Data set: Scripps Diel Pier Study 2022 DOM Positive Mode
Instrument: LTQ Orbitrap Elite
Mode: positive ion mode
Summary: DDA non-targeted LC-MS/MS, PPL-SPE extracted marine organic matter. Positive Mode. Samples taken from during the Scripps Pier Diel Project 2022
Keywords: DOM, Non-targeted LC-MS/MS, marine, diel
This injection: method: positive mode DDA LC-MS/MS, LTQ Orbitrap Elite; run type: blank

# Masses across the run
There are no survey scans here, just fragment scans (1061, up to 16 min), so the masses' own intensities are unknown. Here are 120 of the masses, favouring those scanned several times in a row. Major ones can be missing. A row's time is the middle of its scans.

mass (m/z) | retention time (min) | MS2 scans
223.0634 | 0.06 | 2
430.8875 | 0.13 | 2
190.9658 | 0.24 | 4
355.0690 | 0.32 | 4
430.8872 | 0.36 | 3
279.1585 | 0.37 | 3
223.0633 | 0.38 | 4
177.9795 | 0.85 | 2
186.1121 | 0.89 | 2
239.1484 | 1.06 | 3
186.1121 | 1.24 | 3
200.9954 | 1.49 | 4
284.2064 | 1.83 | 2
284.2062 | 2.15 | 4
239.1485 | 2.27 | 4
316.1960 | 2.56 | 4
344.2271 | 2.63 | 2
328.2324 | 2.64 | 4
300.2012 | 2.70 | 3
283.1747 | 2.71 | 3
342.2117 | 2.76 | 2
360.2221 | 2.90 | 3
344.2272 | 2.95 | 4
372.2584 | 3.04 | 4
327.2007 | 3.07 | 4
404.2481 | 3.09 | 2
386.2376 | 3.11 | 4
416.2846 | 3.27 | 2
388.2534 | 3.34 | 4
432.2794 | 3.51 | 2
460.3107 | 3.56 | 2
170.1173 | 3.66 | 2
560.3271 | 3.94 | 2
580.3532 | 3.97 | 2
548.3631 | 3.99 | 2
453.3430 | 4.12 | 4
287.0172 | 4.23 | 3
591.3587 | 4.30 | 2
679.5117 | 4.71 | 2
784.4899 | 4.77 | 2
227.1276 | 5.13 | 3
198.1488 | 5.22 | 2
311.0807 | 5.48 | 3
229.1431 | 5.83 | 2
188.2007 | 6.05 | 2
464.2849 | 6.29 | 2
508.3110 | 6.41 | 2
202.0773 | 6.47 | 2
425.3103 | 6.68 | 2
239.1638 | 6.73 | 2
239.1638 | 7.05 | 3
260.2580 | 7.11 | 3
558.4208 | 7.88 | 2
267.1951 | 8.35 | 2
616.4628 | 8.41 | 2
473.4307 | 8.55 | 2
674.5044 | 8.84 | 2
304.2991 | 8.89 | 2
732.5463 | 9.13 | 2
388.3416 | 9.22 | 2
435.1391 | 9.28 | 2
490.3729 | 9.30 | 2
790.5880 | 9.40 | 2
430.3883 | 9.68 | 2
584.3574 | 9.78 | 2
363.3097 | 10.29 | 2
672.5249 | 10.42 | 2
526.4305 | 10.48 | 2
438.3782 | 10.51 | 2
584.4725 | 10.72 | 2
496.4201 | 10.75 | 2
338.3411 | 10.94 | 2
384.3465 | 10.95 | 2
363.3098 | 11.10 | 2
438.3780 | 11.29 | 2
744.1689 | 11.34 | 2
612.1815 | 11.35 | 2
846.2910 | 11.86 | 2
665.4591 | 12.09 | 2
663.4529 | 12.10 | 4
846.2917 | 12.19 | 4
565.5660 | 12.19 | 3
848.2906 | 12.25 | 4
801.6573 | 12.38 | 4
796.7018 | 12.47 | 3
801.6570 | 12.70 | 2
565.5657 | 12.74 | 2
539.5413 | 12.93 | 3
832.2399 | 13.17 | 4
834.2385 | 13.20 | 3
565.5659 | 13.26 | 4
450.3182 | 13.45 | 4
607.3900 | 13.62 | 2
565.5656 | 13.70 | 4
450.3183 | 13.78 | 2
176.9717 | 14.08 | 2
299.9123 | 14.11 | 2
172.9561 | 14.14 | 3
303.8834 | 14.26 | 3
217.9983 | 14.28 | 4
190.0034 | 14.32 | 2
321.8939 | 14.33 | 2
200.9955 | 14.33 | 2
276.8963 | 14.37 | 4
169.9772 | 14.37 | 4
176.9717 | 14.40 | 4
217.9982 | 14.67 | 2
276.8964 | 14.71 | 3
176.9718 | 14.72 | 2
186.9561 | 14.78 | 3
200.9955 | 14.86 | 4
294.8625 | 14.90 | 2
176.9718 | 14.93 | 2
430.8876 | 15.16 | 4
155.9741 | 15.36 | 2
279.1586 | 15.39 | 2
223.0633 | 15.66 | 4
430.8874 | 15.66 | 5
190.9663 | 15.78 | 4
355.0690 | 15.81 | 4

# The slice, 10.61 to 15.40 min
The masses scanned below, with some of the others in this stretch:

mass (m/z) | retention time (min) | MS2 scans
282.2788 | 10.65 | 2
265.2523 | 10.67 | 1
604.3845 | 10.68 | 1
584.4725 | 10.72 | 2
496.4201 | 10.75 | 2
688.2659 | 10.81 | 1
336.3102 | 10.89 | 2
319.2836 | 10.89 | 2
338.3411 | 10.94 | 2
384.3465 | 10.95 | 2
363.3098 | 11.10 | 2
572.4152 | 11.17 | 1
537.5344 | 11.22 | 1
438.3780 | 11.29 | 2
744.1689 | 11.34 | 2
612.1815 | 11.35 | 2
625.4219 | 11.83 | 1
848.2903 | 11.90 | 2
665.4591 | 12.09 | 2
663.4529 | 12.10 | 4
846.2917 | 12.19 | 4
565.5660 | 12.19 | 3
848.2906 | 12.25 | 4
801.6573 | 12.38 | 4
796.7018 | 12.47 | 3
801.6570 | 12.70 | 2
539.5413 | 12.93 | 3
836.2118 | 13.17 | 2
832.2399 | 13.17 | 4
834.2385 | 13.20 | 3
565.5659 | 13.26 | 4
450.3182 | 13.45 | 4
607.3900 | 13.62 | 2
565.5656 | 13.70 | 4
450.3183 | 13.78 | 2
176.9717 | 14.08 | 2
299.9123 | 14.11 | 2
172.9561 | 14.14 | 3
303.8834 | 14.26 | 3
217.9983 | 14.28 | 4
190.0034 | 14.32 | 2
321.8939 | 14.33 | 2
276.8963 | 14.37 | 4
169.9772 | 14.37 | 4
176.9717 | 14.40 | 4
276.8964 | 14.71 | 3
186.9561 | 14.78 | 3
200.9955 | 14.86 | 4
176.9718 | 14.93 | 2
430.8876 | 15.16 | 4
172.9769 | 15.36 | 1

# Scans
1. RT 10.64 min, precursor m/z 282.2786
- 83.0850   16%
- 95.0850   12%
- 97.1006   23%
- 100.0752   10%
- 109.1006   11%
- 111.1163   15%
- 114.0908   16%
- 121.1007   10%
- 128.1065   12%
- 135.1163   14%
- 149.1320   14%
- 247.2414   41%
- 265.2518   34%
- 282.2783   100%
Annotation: Ion formula C18H36NO+; adduct and structure open. Likely class: Fatty Acyls. Possibly formed in the source.
Peak formulas, by exact mass:
83.0850 = C6H11+
95.0850 = C7H11+
97.1006 = C7H13+
100.0752 = C5H10NO+
109.1006 = C8H13+
111.1163 = C8H15+
114.0908 = C6H12NO+
121.1007 = C9H13+
128.1065 = C7H14NO+
135.1163 = C10H15+
149.1320 = C11H17+
247.2414 = C18H31+
265.2518 = C18H33O+
282.2783 = precursor

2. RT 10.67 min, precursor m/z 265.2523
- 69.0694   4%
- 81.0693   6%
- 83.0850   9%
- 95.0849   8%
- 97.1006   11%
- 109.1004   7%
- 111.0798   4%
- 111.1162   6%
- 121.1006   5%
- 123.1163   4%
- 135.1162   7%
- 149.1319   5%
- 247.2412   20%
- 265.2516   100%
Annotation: Ion formula C18H33O+; adduct and structure open. Likely class: Fatty Acyls.
Peak formulas, by exact mass:
69.0694 = C5H9+
81.0693 = C6H9+
83.0850 = C6H11+
95.0849 = C7H11+
97.1006 = C7H13+
109.1004 = C8H13+
111.0798 = C7H11O+
111.1162 = C8H15+
121.1006 = C9H13+
123.1163 = C9H15+
135.1162 = C10H15+
149.1319 = C11H17+
247.2412 = C18H31+
265.2516 = precursor

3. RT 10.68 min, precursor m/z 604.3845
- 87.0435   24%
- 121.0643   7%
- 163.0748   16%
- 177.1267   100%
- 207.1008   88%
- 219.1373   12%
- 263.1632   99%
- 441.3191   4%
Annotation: Cc1cc(CCC(=O)OCCOCCOCCOC(=O)CCc2cc(C)c(O)c(C(C)(C)C)c2)cc(C(C)(C)C)c1O or a close isomer (C34H50O8, [M+NH4]+). Likely class: Benzene and substituted derivatives.
Candidates for C34H50O8 [M+NH4]+, with the chance of each:
Cc1cc(CCC(=O)OCCOCCOCCOC(=O)CCc2cc(C)c(O)c(C(C)(C)C)c2)cc(C(C)(C)C)c1O, p=0.42
none of these, p=0.58
Peak formulas, by exact mass:
87.0435 = C4H7O2+
121.0643 = C8H9O+
163.0748 = C10H11O2+
177.1267 = C12H17O+
207.1008 = C12H15O3+
219.1373 = C14H19O2+
263.1632 = C16H23O3+
441.3191 = C25H45O6+

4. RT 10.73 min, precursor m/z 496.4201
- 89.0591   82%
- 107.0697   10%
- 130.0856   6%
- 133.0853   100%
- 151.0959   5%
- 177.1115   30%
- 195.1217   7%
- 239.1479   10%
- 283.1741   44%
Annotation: Likely formula C26H54O7 ([M+NH4]+, ion C26H58NO7+). Likely class: Organooxygen compounds.
Peak formulas, by exact mass:
107.0697 = C4H11O3+
151.0959 = C6H15O4+
195.1217 = C8H19O5+
239.1479 = C10H23O6+
283.1741 = C12H27O7+

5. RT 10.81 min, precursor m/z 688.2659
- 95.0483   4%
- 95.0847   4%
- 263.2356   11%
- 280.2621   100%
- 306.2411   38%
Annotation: Tentative formulas, best first: C27H46NO19+, score 0.32. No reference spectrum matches.

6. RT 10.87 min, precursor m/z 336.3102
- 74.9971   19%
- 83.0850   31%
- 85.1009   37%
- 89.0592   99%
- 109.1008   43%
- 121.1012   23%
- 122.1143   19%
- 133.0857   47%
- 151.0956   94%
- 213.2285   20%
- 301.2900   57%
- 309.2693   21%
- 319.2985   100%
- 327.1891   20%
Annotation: Tentative composition C18H42NO4+.
Peak formulas, by exact mass:
83.0850 = C6H11+
85.1009 = C6H13+
109.1008 = C8H13+
121.1012 = C9H13+
151.0956 = C6H15O4+

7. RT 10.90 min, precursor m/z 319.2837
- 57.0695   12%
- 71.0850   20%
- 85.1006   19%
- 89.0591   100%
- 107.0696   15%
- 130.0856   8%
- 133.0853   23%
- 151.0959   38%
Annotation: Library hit: Triethylene Glycol Monododecyl Ether; C18H38O4; [M+H]+; CCCCCCCCCCCCOCCOCCOCCO. The spectrum does not place double bonds or branches.
Peak formulas, by exact mass:
57.0695 = C4H9+
71.0850 = C5H11+
85.1006 = C6H13+
107.0696 = C4H11O3+
151.0959 = C6H15O4+

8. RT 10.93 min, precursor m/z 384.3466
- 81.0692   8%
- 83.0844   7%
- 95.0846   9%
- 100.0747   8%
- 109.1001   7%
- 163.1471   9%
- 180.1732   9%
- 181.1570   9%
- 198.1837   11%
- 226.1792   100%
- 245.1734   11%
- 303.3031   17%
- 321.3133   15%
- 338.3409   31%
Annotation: Likely formula C23H45NO3 ([M+H]+, ion C23H46NO3+).
Candidates for C23H45NO3 [M+H]+, with the chance of each:
23-amino-23-oxotricosanoic acid, NC(=O)CCCCCCCCCCCCCCCCCCCCCC(=O)O, p=0.21
12-(undecanoylamino)dodecanoic acid, CCCCCCCCCCC(=O)NCCCCCCCCCCCC(=O)O, p=0.05
CCCCCCCCCCNC(=O)CCCCCCCCCCCC(=O)O (in silico), p=0.03
none of these, p=0.71
Peak formulas, by exact mass:
81.0692 = C6H9+
83.0844 = C6H11+
95.0846 = C7H11+
100.0747 = C5H10NO+
109.1001 = C8H13+
163.1471 = C12H19+
180.1732 = C12H22N+
181.1570 = C12H21O+
198.1837 = C12H24NO+
226.1792 = C13H24NO2+
303.3031 = C22H39+
321.3133 = C22H41O+
338.3409 = C22H44NO+

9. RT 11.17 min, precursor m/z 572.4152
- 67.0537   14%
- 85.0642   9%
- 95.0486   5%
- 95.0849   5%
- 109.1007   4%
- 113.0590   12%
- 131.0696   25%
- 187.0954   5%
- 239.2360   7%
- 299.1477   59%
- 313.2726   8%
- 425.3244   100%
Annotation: Tentative composition C31H58NO8+.
Peak formulas, by exact mass:
67.0537 = C5H7+
85.0642 = C5H9O+
95.0486 = C6H7O+
95.0849 = C7H11+
109.1007 = C8H13+
113.0590 = C6H9O2+
131.0696 = C6H11O3+
187.0954 = C9H15O4+
239.2360 = C16H31O+
299.1477 = C15H23O6+
313.2726 = C19H37O3+
425.3244 = C25H45O5+

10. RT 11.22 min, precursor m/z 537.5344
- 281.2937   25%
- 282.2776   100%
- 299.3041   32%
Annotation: Likely N-[2-(hexadecanoylamino)ethyl]hexadecanamide, CCCCCCCCCCCCCCCC(=O)NCCNC(=O)CCCCCCCCCCCCCCC or a close isomer (C34H68N2O2, [M+H]+). Likely class: Fatty Acyls.
Peak formulas, by exact mass:
281.2937 = C18H37N2+
282.2776 = C18H36NO+
299.3041 = C18H39N2O+

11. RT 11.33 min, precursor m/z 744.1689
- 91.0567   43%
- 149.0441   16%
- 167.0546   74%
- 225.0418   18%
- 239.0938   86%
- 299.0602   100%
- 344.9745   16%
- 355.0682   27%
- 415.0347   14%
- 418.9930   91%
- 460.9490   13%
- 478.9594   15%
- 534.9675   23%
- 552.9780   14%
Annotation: Likely siloxane background ion.

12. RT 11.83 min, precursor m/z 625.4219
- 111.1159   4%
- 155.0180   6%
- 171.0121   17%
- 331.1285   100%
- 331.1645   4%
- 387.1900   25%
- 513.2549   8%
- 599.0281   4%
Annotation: Tentative formulas, best first: C35H62O7P+, score 0.60. The first would be C35H61O7P as [M+H]+. Assuming C35H62O7P+: fragments: 387.1900 C19H32O6P+, 331.1645 C16H28O5P+, 331.1285 C15H24O6P+, 111.1159 C8H15+. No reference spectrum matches.

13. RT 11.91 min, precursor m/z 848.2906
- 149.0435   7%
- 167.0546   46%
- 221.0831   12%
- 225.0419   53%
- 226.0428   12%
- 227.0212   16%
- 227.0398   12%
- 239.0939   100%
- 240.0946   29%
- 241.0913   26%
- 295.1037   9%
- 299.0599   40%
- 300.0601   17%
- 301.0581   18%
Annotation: Fragments with one fitting formula: 149.0435 C5H9O5+. Formula: undetermined. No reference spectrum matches.

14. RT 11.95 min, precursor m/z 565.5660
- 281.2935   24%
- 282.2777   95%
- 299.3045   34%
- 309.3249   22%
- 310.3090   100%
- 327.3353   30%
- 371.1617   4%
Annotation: Likely N-[2-(hexadecanoylamino)ethyl]octadecanamide, CCCCCCCCCCCCCCCCCC(=O)NCCNC(=O)CCCCCCCCCCCCCCC or a close isomer (C36H72N2O2, [M+H]+). Likely class: Fatty Acyls.
Peak formulas, by exact mass:
281.2935 = C18H37N2+
282.2777 = C18H36NO+
299.3045 = C18H39N2O+
309.3249 = C20H41N2+
310.3090 = C20H40NO+
327.3353 = C20H43N2O+

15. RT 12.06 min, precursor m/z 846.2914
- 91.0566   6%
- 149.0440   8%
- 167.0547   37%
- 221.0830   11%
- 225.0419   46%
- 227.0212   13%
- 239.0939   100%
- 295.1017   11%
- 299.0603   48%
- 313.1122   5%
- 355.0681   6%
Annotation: Likely siloxane background ion.

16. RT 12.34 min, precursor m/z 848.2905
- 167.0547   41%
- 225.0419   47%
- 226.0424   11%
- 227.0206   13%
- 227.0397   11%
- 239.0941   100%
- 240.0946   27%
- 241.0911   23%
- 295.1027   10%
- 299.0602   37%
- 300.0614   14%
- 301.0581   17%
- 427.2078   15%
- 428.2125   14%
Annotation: Formula: undetermined. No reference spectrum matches.

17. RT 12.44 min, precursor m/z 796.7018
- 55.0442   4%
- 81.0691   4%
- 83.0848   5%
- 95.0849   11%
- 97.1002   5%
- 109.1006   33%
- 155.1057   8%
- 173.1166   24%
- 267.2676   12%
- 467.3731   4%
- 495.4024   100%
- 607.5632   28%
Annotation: Fragments with one fitting formula: 173.1166 C9H17O3+, 155.1057 C9H15O2+, 109.1006 C8H13+, 97.1002 C7H13+, 95.0849 C7H11+. Formula: undetermined. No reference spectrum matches.

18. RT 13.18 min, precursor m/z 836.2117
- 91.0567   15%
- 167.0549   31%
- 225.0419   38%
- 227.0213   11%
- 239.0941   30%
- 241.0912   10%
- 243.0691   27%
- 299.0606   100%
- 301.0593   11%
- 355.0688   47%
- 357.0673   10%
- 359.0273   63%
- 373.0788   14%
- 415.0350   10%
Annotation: Likely siloxane background ion.

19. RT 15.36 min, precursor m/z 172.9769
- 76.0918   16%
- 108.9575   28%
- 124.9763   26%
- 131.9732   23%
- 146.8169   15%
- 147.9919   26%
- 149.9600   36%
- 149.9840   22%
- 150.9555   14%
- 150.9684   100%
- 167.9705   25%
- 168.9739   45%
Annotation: Likely inorganic or metal-containing ion.

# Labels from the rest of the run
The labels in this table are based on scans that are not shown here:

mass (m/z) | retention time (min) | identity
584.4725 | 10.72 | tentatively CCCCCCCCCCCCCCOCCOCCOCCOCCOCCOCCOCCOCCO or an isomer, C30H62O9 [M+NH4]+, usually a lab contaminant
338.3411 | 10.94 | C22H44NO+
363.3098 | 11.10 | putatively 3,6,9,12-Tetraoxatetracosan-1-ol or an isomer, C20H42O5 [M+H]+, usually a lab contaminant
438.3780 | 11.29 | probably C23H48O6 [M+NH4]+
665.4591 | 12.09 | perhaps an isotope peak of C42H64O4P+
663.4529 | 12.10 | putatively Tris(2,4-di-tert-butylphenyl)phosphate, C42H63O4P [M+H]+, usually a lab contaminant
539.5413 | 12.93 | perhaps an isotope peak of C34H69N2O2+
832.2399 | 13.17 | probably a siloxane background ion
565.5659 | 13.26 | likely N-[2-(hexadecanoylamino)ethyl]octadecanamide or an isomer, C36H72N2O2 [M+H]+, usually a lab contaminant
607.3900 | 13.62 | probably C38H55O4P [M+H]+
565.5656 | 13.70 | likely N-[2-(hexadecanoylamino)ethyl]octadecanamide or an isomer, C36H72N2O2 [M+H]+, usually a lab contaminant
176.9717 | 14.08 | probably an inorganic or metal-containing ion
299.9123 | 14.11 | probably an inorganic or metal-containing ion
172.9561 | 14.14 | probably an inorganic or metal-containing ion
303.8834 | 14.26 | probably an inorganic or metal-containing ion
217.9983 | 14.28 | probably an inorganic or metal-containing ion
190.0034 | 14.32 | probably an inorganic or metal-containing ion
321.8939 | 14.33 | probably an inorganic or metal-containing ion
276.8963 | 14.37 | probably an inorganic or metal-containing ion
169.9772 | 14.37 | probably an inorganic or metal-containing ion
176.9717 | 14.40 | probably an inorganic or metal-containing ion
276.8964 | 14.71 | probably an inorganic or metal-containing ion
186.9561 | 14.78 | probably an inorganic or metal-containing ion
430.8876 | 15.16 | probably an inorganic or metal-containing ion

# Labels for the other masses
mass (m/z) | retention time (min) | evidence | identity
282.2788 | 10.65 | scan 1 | C18H36NO+
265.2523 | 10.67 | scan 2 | C18H33O+
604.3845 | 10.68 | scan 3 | Cc1cc(CCC(=O)OCCOCCOCCOC(=O)CCc2cc(C)c(O)c(C(C)(C)C)c2)cc(C(C)(C)C)c1O or an isomer, C34H50O8 [M+NH4]+, usually a lab contaminant
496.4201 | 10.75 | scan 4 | probably C26H54O7 [M+NH4]+, in a PEG-type series, so probably a contaminant
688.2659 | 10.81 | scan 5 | not assigned
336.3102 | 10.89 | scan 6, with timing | probably [M+NH4]+ of the molecule that gives 319.2836 (putatively Triethylene Glycol Monododecyl Ether or an isomer), usually a lab contaminant
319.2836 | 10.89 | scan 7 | putatively Triethylene Glycol Monododecyl Ether or an isomer, C18H38O4 [M+H]+, usually a lab contaminant
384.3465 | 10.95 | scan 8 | probably C23H45NO3 [M+H]+
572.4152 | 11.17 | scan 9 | tentatively C31H58NO8+
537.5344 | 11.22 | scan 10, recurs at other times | likely N-[2-(hexadecanoylamino)ethyl]hexadecanamide or an isomer, C34H68N2O2 [M+H]+, usually a lab contaminant (perhaps background, or a peak's tail)
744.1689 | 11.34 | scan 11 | probably a siloxane background ion
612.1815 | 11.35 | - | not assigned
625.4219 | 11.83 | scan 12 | not assigned
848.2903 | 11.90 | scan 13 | not assigned
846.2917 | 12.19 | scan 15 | probably a siloxane background ion
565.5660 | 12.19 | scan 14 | likely N-[2-(hexadecanoylamino)ethyl]octadecanamide or an isomer, C36H72N2O2 [M+H]+, usually a lab contaminant
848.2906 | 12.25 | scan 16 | not assigned
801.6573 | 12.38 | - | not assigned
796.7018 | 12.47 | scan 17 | not assigned
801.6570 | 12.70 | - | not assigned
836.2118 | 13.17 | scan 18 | probably a siloxane background ion
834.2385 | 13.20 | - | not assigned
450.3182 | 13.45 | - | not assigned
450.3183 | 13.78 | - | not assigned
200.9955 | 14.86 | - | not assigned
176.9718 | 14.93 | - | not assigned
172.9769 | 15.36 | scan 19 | probably an inorganic or metal-containing ion

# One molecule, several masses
- At 10.89 min, 2 masses probably come from one molecule, putatively Triethylene Glycol Monododecyl Ether or an isomer (C18H38O4), usually a lab contaminant: 319.2836 [M+H]+ and 336.3102 [M+NH4]+.